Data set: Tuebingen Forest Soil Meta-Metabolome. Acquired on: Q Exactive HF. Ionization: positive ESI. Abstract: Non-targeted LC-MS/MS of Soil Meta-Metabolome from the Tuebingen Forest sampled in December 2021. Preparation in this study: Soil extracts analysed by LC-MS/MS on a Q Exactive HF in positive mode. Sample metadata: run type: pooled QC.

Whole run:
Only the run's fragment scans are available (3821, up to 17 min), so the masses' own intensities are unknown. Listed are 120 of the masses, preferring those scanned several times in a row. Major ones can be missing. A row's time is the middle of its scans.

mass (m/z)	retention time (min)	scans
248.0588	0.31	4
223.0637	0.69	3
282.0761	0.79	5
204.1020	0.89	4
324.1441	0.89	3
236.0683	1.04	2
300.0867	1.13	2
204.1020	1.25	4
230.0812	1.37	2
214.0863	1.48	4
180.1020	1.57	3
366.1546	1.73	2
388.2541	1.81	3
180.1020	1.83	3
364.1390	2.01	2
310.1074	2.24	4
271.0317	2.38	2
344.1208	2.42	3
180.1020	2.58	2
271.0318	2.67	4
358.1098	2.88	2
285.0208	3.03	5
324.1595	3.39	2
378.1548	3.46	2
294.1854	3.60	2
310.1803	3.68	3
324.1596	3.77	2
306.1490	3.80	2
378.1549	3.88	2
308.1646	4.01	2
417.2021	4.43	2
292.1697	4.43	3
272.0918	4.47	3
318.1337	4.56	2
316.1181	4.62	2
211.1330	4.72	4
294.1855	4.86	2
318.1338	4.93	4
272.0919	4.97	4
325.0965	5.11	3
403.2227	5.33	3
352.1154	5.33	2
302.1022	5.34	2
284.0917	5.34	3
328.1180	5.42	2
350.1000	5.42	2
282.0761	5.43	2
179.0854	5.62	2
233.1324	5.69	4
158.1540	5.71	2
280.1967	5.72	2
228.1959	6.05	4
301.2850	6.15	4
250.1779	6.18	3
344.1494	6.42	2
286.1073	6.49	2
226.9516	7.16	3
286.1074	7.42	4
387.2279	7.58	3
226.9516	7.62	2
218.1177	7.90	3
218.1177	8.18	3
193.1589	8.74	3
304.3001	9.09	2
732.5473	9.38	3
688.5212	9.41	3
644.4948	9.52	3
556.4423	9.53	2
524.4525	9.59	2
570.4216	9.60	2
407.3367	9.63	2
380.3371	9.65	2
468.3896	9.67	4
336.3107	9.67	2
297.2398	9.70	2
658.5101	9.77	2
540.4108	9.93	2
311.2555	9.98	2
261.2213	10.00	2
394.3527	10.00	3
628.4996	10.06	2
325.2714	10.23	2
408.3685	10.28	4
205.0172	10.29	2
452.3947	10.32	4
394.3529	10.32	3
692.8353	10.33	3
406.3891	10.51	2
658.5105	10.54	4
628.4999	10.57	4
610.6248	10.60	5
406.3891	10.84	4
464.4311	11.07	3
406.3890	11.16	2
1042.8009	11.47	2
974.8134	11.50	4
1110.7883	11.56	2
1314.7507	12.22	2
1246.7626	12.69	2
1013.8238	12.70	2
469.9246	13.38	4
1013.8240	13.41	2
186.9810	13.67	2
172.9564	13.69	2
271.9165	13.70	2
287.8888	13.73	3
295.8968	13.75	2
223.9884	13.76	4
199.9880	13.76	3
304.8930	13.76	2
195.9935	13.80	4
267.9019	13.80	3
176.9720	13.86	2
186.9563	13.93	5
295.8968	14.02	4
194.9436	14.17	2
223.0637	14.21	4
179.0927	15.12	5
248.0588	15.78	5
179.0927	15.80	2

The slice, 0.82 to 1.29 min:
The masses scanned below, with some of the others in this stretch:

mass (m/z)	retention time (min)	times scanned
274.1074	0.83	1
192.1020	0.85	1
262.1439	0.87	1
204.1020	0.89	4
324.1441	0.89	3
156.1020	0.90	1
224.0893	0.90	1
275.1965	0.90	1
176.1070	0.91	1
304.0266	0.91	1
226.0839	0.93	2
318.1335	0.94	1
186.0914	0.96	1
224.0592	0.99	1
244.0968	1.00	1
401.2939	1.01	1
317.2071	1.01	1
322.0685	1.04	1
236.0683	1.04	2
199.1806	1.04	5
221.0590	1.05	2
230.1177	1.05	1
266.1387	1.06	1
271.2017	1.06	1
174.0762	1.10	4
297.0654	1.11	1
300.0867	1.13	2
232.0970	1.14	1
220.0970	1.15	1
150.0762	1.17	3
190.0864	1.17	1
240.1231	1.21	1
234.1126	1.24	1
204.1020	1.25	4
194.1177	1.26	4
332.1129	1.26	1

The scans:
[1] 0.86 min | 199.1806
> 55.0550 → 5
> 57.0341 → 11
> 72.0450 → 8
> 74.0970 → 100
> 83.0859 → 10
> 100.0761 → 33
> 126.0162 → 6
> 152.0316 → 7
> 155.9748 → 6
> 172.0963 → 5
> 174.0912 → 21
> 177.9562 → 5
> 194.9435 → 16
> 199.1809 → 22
Ion C11H23N2O+, likely [M+H]+ of C11H22N2O; structure open. Estimated probability 0.93. Likely class: Organic carbonic acids and derivatives.
Candidates for C11H22N2O [M+H]+, with the chance of each:
  45% 3-cyclohexyl-1,1-diethylurea, CCN(CC)C(=O)NC1CCCCC1
  55% other
Peaks:
  199.1809 C11H23N2O+ (precursor)
  100.0761 C5H10NO+ loss of C6H13N
  83.0859 C6H11+
  74.0970 C4H12N+
  72.0450 C3H6NO+
  57.0341 C3H5O+
  55.0550 C4H7+

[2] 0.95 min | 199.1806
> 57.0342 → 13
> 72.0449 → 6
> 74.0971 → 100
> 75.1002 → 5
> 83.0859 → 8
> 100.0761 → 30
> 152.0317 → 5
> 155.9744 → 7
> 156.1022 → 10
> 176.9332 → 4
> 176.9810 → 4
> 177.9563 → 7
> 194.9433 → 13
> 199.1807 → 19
Ion C11H23N2O+, likely [M+H]+ of C11H22N2O; structure open. Estimated probability 0.94.
Candidates for C11H22N2O [M+H]+, with the chance of each:
  45% 3-cyclohexyl-1,1-diethylurea, CCN(CC)C(=O)NC1CCCCC1
  55% other
Peaks:
  199.1807 C11H23N2O+ (precursor)
  100.0761 C5H10NO+ loss of C6H13N
  83.0859 C6H11+
  74.0971 C4H12N+
  72.0449 C3H6NO+
  57.0342 C3H5O+

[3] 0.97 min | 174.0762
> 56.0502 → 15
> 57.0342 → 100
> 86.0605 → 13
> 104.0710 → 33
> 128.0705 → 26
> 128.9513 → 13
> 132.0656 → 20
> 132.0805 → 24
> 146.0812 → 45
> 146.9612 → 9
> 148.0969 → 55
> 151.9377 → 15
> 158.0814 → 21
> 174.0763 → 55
Composition C7H12NO4+; not identified further. Estimated probability 0.98.
Peaks:
  174.0763 C7H12NO4+ (precursor)
  146.0812 C6H12NO3+ loss of CO
  132.0656 C5H10NO3+ loss of C2H2O
  128.0705 C6H10NO2+ loss of CH2O2
  104.0710 C4H10NO2+ loss of C3H2O2
  86.0605 C4H8NO+ loss of C3H4O3
  57.0342 C3H5O+
  56.0502 C3H6N+

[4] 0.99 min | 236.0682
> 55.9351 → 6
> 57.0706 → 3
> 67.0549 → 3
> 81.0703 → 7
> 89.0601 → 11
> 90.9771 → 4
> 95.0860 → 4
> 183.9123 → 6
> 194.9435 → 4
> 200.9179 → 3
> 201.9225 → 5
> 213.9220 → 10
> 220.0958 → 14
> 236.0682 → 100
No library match. No formula scored well. Small ions: 95.0860 C7H11+, 89.0601 C4H9O2+, 81.0703 C6H9+. Commonly read as 89.0601 (polyethylene glycol unit), though other structures fit.

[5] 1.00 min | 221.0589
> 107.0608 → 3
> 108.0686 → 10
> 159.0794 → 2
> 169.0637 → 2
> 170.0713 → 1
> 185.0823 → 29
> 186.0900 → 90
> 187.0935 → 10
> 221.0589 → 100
Ion C10H10ClN4+, likely [M+H]+ of C10H9ClN4; structure open. Estimated probability 0.98.
Candidates for C10H9ClN4 [M+H]+, with the chance of each:
  15% 4-N-(6-chloropyridazin-3-yl)benzene-1,4-diamine, Nc1ccc(Nc2ccc(Cl)nn2)cc1
  4% 4-N-(5-chloropyrimidin-2-yl)benzene-1,4-diamine, Nc1ccc(Nc2ncc(Cl)cn2)cc1
  3% Nc1ccc(Nc2nccc(Cl)n2)cc1 (in silico)
  78% other
Peaks:
  221.0589 C10H10ClN4+ (precursor)
  186.0900 C10H10N4+•
  185.0823 C10H9N4+ loss of HCl
  108.0686 C6H8N2+•

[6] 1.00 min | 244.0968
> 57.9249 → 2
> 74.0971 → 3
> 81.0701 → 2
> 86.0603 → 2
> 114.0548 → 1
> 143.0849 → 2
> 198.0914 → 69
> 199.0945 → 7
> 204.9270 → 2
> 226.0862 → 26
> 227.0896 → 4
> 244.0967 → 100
Ion C14H14NO3+, likely [M+H]+ of C14H13NO3; structure open. Estimated probability 0.97.
Peaks:
  244.0967 C14H14NO3+ (precursor)
  226.0862 C14H12NO2+ loss of H2O
  198.0914 C13H12NO+ loss of CH2O2

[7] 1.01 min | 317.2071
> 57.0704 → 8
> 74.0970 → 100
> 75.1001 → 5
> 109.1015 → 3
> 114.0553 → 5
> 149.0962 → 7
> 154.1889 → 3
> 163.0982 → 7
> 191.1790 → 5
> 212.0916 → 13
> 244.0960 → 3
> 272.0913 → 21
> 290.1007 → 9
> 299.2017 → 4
Best ion formula, uncertain: C15H29N2O5+. This ion alone may not settle the call. Estimated probability 0.81.
Peaks:
  191.1790 C14H23+
  149.0962 C10H13O+
  114.0553 C5H8NO2+
  74.0970 C4H12N+
  57.0704 C4H9+

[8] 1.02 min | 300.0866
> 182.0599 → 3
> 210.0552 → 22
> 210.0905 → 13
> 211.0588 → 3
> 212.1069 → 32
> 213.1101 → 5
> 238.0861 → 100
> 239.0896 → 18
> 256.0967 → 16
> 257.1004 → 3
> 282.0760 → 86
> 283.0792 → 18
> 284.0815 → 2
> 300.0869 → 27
Ion C16H14NO5+, likely [M+H]+ of C16H13NO5; structure open. Estimated probability 0.91.
Peaks:
  300.0869 C16H14NO5+ (precursor)
  282.0760 C16H12NO4+ loss of H2O
  256.0967 C15H14NO3+ loss of CO2
  238.0861 C15H12NO2+ loss of CH2O3
  212.1069 C14H14NO+ loss of C2O4
  210.0552 C13H8NO2+ loss of C3H6O3

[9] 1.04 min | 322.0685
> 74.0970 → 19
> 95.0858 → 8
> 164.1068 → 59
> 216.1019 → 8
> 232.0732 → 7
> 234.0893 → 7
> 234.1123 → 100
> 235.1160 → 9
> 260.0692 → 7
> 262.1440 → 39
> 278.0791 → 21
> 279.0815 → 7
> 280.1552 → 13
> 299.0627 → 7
Composition C16H13NNaO5+; not identified further. This ion alone may not settle the call. Some main peaks are unassigned, so the spectrum may be mixed.

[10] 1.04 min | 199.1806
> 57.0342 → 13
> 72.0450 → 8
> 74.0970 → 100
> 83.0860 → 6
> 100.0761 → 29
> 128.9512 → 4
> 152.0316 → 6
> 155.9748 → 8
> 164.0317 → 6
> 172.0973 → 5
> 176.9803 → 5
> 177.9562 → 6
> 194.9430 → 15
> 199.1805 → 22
Ion C11H23N2O+, likely [M+H]+ of C11H22N2O; structure open. Estimated probability 0.93. Likely class: Organic carbonic acids and derivatives.
Candidates for C11H22N2O [M+H]+, with the chance of each:
  45% 3-cyclohexyl-1,1-diethylurea, CCN(CC)C(=O)NC1CCCCC1
  55% other
Peaks:
  199.1805 C11H23N2O+ (precursor)
  100.0761 C5H10NO+ loss of C6H13N
  83.0860 C6H11+
  74.0970 C4H12N+
  72.0450 C3H6NO+
  57.0342 C3H5O+

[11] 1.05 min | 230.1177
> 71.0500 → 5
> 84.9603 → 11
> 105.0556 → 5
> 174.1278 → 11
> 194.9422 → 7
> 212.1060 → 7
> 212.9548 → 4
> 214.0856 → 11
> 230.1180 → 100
Best ion formula, uncertain: C14H16NO2+.

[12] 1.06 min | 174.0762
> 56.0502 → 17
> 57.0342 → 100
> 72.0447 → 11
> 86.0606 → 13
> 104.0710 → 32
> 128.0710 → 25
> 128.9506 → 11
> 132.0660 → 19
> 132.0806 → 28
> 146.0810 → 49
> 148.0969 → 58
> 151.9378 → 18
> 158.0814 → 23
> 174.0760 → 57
Composition C7H12NO4+; not identified further. Estimated probability 0.98.
Peaks:
  174.0760 C7H12NO4+ (precursor)
  146.0810 C6H12NO3+ loss of CO
  132.0660 C5H10NO3+ loss of C2H2O
  128.0710 C6H10NO2+ loss of CH2O2
  104.0710 C4H10NO2+ loss of C3H2O2
  86.0606 C4H8NO+ loss of C3H4O3
  72.0447 C3H6NO+
  57.0342 C3H5O+
  56.0502 C3H6N+

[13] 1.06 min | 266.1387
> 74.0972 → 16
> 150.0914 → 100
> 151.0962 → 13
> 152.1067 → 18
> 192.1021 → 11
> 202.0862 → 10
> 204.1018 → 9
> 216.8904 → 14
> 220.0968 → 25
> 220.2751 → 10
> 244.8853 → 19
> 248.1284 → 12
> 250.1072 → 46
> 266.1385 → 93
Best ion formula, uncertain: C14H20NO4+. Estimated probability 0.84.
Peaks:
  266.1385 C14H20NO4+ (precursor)
  250.1072 C13H16NO4+ loss of CH4
  248.1284 C14H18NO3+ loss of H2O
  220.0968 C12H14NO3+ loss of C2H6O
  204.1018 C12H14NO2+ loss of C2H6O2
  202.0862 C12H12NO2+
  192.1021 C11H14NO2+ loss of C3H6O2
  152.1067 C9H14NO+
  150.0914 C9H12NO+
  74.0972 C4H12N+

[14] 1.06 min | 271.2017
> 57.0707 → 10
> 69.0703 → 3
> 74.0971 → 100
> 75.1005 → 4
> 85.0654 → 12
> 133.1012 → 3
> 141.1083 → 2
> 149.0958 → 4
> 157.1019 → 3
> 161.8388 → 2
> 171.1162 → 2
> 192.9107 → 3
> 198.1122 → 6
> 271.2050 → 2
Best ion formula, uncertain: C14H27N2O3+. This ion alone may not settle the call. Estimated probability 0.89.
Peaks:
  271.2050 C14H27N2O3+ (precursor)
  198.1122 C10H16NO3+ loss of C4H11N
  85.0654 C5H9O+
  74.0971 C4H12N+
  57.0707 C4H9+

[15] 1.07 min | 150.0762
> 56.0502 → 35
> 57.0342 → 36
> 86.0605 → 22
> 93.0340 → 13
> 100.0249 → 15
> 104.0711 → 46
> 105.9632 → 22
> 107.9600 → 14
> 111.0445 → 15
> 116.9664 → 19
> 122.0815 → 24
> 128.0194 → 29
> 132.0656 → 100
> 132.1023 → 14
Ion C5H12NO4+, likely [M+H]+ of C5H11NO4; structure open. Estimated probability 0.94.
Peaks:
  132.0656 C5H10NO3+ loss of H2O
  122.0815 C4H12NO3+ loss of CO
  104.0711 C4H10NO2+ loss of CH2O2
  86.0605 C4H8NO+ loss of CH2O2 + H2O
  57.0342 C3H5O+ loss of C2H7NO3
  56.0502 C3H6N+ loss of C2H6O4

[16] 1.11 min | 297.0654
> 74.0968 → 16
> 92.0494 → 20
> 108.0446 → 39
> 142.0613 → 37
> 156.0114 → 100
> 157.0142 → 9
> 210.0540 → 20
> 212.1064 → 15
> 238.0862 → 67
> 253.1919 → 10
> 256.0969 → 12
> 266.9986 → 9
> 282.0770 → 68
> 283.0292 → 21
Best ion formula, uncertain: C11H13N4O4S+. Estimated probability 0.64.
Candidates for C11H12N4O4S [M+H]+, with the chance of each:
  10% COc1ncnc(NS(=O)(=O)c2ccc(N)cc2)c1O (in silico)
  10% COc1cc(NS(=O)(=O)c2ccc(N)cc2)[nH]c(=O)n1
  80% other
Peaks:
  156.0114 C6H6NO2S+
  142.0613 C5H8N3O2+
  108.0446 C6H6NO+
  92.0494 C6H6N+

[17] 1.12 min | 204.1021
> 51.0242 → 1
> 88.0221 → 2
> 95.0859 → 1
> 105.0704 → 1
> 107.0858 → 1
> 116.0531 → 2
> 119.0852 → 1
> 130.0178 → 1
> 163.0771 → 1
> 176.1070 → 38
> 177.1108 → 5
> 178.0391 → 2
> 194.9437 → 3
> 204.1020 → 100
Composition C12H14NO2+; not identified further. Estimated probability 0.97.
Peaks:
  204.1020 C12H14NO2+ (precursor)
  176.1070 C11H14NO+ loss of CO

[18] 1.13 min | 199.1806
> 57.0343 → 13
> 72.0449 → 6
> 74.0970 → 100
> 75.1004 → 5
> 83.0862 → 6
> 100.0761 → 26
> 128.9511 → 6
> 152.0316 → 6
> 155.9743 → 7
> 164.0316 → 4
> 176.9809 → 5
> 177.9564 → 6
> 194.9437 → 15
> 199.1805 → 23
Ion C11H23N2O+, likely [M+H]+ of C11H22N2O; structure open. Estimated probability 0.94.
Candidates for C11H22N2O [M+H]+, with the chance of each:
  45% 3-cyclohexyl-1,1-diethylurea, CCN(CC)C(=O)NC1CCCCC1
  55% other
Peaks:
  199.1805 C11H23N2O+ (precursor)
  100.0761 C5H10NO+ loss of C6H13N
  83.0862 C6H11+
  74.0970 C4H12N+
  72.0449 C3H6NO+
  57.0343 C3H5O+

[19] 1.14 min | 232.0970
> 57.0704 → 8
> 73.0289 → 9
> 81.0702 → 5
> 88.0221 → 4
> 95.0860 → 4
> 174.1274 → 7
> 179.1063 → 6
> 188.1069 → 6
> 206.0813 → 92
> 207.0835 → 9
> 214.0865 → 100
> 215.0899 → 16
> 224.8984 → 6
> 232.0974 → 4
Composition C13H14NO3+; not identified further. Estimated probability 0.91.
Peaks:
  232.0974 C13H14NO3+ (precursor)
  214.0865 C13H12NO2+ loss of H2O
  206.0813 C11H12NO3+ loss of C2H2
  188.1069 C12H14NO+ loss of CO2
  95.0860 C7H11+
  81.0702 C6H9+
  73.0289 C3H5O2+
  57.0704 C4H9+

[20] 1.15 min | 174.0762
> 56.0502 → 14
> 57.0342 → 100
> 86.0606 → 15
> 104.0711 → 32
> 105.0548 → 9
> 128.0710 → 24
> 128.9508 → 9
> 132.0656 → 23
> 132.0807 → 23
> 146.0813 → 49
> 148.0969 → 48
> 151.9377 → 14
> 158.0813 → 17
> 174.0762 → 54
Composition C7H12NO4+; not identified further. Estimated probability 0.98.
Peaks:
  174.0762 C7H12NO4+ (precursor)
  146.0813 C6H12NO3+ loss of CO
  132.0656 C5H10NO3+ loss of C2H2O
  128.0710 C6H10NO2+ loss of CH2O2
  105.0548 C4H9O3+ loss of C3H3NO
  104.0711 C4H10NO2+ loss of C3H2O2
  86.0606 C4H8NO+ loss of C3H4O3
  57.0342 C3H5O+
  56.0502 C3H6N+

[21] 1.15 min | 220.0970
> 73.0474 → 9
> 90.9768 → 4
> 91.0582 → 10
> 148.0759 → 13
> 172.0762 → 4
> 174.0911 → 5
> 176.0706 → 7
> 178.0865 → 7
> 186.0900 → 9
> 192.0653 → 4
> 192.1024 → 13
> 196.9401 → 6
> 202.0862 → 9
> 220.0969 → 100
Composition C12H14NO3+; not identified further. Estimated probability 0.99.
Peaks:
  220.0969 C12H14NO3+ (precursor)
  202.0862 C12H12NO2+ loss of H2O
  192.1024 C11H14NO2+ loss of CO
  192.0653 C10H10NO3+ loss of C2H4
  178.0865 C10H12NO2+ loss of C2H2O
  176.0706 C10H10NO2+ loss of C2H4O
  174.0911 C11H12NO+ loss of CH2O2
  172.0762 C11H10NO+ loss of CH4O2
  148.0759 C9H10NO+ loss of C3H4O2

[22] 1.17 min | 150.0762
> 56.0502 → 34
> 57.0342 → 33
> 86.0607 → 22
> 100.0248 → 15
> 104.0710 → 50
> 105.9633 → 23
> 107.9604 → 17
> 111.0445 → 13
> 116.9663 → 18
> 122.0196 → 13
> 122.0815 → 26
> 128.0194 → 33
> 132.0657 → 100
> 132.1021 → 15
Ion C5H12NO4+, likely [M+H]+ of C5H11NO4; structure open. Estimated probability 0.94.
Peaks:
  132.0657 C5H10NO3+ loss of H2O
  122.0815 C4H12NO3+ loss of CO
  104.0710 C4H10NO2+ loss of CH2O2
  86.0607 C4H8NO+ loss of CH2O2 + H2O
  57.0342 C3H5O+ loss of C2H7NO3
  56.0502 C3H6N+ loss of C2H6O4

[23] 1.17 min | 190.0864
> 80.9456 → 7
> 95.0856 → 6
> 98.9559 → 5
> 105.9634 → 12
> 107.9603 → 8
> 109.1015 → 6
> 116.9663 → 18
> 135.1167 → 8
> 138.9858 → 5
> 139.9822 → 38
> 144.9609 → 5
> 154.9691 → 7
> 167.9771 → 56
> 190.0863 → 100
Best ion formula, uncertain: C11H12NO2+. Some main peaks are unassigned, so the spectrum may be mixed.

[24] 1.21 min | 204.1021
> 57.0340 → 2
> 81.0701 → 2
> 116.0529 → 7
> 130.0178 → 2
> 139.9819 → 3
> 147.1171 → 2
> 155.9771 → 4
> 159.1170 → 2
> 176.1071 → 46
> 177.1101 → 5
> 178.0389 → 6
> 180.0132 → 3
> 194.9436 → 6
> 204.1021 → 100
Composition C12H14NO2+; not identified further. Estimated probability 0.97.
Peaks:
  204.1021 C12H14NO2+ (precursor)
  176.1071 C11H14NO+ loss of CO
  81.0701 C6H9+
  57.0340 C3H5O+

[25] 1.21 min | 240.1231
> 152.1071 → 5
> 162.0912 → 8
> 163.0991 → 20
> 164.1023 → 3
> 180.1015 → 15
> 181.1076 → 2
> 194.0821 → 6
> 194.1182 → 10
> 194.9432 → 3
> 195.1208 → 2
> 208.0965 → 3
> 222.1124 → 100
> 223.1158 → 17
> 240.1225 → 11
Ion C12H18NO4+, likely [M+H]+ of C12H17NO4; structure open. Estimated probability 0.93.
Peaks:
  240.1225 C12H18NO4+ (precursor)
  222.1124 C12H16NO3+ loss of H2O
  194.1182 C11H16NO2+ loss of CH2O2
  194.0821 C10H12NO3+ loss of C2H6O
  180.1015 C10H14NO2+ loss of C2H4O2
  163.0991 C10H13NO+•
  162.0912 C10H12NO+ loss of C2H6O3
  152.1071 C9H14NO+ loss of C3H4O3

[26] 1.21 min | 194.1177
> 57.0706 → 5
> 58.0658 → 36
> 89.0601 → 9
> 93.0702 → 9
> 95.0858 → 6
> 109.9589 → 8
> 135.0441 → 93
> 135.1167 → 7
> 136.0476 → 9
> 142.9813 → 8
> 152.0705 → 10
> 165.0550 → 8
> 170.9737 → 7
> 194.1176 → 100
Ion C11H16NO2+, likely [M+H]+ of C11H15NO2; structure open. Estimated probability 0.92.
Peaks:
  194.1176 C11H16NO2+ (precursor)
  152.0705 C8H10NO2+ loss of C3H6
  135.1167 C10H15+ loss of CHNO2
  135.0441 C8H7O2+ loss of C3H9N
  95.0858 C7H11+ loss of C4H5NO2
  93.0702 C7H9+
  58.0658 C3H8N+
  57.0706 C4H9+

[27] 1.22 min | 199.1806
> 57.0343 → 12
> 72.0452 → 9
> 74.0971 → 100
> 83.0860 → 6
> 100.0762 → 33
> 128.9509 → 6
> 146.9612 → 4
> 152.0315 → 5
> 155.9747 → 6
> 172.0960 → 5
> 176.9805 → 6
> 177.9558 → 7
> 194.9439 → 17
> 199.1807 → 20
Ion C11H23N2O+, likely [M+H]+ of C11H22N2O; structure open. Estimated probability 0.94.
Candidates for C11H22N2O [M+H]+, with the chance of each:
  45% 3-cyclohexyl-1,1-diethylurea, CCN(CC)C(=O)NC1CCCCC1
  55% other
Peaks:
  199.1807 C11H23N2O+ (precursor)
  100.0762 C5H10NO+ loss of C6H13N
  83.0860 C6H11+
  74.0971 C4H12N+
  72.0452 C3H6NO+
  57.0343 C3H5O+

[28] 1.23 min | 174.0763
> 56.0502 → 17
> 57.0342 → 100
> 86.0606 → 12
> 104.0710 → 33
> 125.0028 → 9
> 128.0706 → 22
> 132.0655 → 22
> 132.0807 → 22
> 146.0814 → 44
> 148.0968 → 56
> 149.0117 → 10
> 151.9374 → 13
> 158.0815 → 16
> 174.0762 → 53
Composition C7H12NO4+; not identified further. Estimated probability 0.98.
Peaks:
  174.0762 C7H12NO4+ (precursor)
  146.0814 C6H12NO3+ loss of CO
  132.0655 C5H10NO3+ loss of C2H2O
  128.0706 C6H10NO2+ loss of CH2O2
  104.0710 C4H10NO2+ loss of C3H2O2
  86.0606 C4H8NO+ loss of C3H4O3
  57.0342 C3H5O+
  56.0502 C3H6N+

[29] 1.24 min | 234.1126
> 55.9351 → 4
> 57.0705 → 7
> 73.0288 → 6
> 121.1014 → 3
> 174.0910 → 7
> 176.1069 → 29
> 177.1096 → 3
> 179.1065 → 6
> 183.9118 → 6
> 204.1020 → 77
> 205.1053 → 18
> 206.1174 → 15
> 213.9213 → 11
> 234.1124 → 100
Ion C13H16NO3+, likely [M+H]+ of C13H15NO3; structure open. Estimated probability 0.73.
Peaks:
  234.1124 C13H16NO3+ (precursor)
  206.1174 C12H16NO2+ loss of CO
  204.1020 C12H14NO2+ loss of CH2O
  179.1065 C11H15O2+ loss of C2HNO
  176.1069 C11H14NO+ loss of C2H2O2
  174.0910 C11H12NO+ loss of C2H4O2
  121.1014 C9H13+
  73.0288 C3H5O2+
  57.0705 C4H9+

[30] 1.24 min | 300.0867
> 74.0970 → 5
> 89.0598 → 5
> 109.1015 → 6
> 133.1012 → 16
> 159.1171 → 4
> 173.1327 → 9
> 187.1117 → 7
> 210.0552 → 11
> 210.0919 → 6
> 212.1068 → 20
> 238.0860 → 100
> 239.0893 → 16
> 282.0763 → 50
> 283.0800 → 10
Ion C16H14NO5+, likely [M+H]+ of C16H13NO5; structure open. Estimated probability 0.89.
Peaks:
  282.0763 C16H12NO4+ loss of H2O
  238.0860 C15H12NO2+ loss of CH2O3
  212.1068 C14H14NO+ loss of C2O4
  210.0919 C14H12NO+ loss of C2H2O4
  210.0552 C13H8NO2+ loss of C3H6O3

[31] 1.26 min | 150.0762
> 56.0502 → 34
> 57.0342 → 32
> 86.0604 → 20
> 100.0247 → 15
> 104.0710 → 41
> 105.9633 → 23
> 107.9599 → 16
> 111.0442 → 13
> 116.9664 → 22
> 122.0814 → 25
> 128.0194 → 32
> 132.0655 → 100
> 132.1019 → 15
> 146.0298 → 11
Ion C5H12NO4+, likely [M+H]+ of C5H11NO4; structure open. Estimated probability 0.94.
Peaks:
  132.0655 C5H10NO3+ loss of H2O
  122.0814 C4H12NO3+ loss of CO
  104.0710 C4H10NO2+ loss of CH2O2
  86.0604 C4H8NO+ loss of CH2O2 + H2O
  57.0342 C3H5O+ loss of C2H7NO3
  56.0502 C3H6N+ loss of C2H6O4

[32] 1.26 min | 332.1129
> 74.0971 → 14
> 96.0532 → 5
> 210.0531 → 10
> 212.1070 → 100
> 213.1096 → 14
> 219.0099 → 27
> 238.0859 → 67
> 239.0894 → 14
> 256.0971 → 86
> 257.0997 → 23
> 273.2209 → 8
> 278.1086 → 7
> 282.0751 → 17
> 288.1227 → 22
Ion C17H18NO6+, likely [M+H]+ of C17H17NO6; structure open. Estimated probability 0.88.
Candidates for C17H17NO6 [M+H]+, with the chance of each:
  14% COC(=O)c1ccccc1C1C(C(=O)O)=C(C)N=C(C)C1C(=O)O (in silico)
  86% other
Peaks:
  288.1227 C16H18NO4+ loss of CO2
  256.0971 C15H14NO3+ loss of C2H4O3
  238.0859 C15H12NO2+ loss of C2H6O4
  212.1070 C14H14NO+

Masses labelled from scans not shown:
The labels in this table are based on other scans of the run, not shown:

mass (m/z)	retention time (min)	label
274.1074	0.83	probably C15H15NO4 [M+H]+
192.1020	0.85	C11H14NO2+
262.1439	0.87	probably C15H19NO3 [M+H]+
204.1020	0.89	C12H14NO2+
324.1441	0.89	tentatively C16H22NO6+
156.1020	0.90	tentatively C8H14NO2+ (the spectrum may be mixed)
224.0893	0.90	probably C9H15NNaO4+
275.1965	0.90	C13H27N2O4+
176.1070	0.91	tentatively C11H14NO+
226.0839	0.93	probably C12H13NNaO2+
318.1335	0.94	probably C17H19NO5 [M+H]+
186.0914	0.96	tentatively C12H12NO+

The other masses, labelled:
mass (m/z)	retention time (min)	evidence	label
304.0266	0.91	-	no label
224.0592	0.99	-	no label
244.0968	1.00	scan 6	probably C14H13NO3 [M+H]+
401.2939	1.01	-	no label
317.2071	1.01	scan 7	tentatively C15H29N2O5+
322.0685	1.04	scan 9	probably C16H13NNaO5+ (the spectrum may be mixed)
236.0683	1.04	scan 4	no label
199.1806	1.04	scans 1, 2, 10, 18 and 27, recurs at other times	probably C11H22N2O [M+H]+ (perhaps background, or a peak's tail)
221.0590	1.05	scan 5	probably C10H9ClN4 [M+H]+
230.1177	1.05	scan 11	tentatively C14H16NO2+
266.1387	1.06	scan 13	tentatively C14H20NO4+
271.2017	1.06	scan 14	tentatively C14H27N2O3+
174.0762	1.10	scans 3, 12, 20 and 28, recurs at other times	C7H12NO4+ (perhaps background, or a peak's tail)
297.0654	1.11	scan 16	tentatively C11H13N4O4S+
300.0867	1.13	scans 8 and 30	probably C16H13NO5 [M+H]+
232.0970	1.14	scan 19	C13H14NO3+
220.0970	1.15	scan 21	C12H14NO3+
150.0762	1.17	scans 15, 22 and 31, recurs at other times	probably C5H11NO4 [M+H]+ (perhaps background, or a peak's tail)
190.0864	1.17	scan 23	tentatively C11H12NO2+ (the spectrum may be mixed)
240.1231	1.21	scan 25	probably C12H17NO4 [M+H]+
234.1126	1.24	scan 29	probably C13H15NO3 [M+H]+
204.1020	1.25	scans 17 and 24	C12H14NO2+
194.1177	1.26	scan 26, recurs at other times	probably C11H15NO2 [M+H]+ (perhaps background, or a peak's tail)
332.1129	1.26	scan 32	probably C17H17NO6 [M+H]+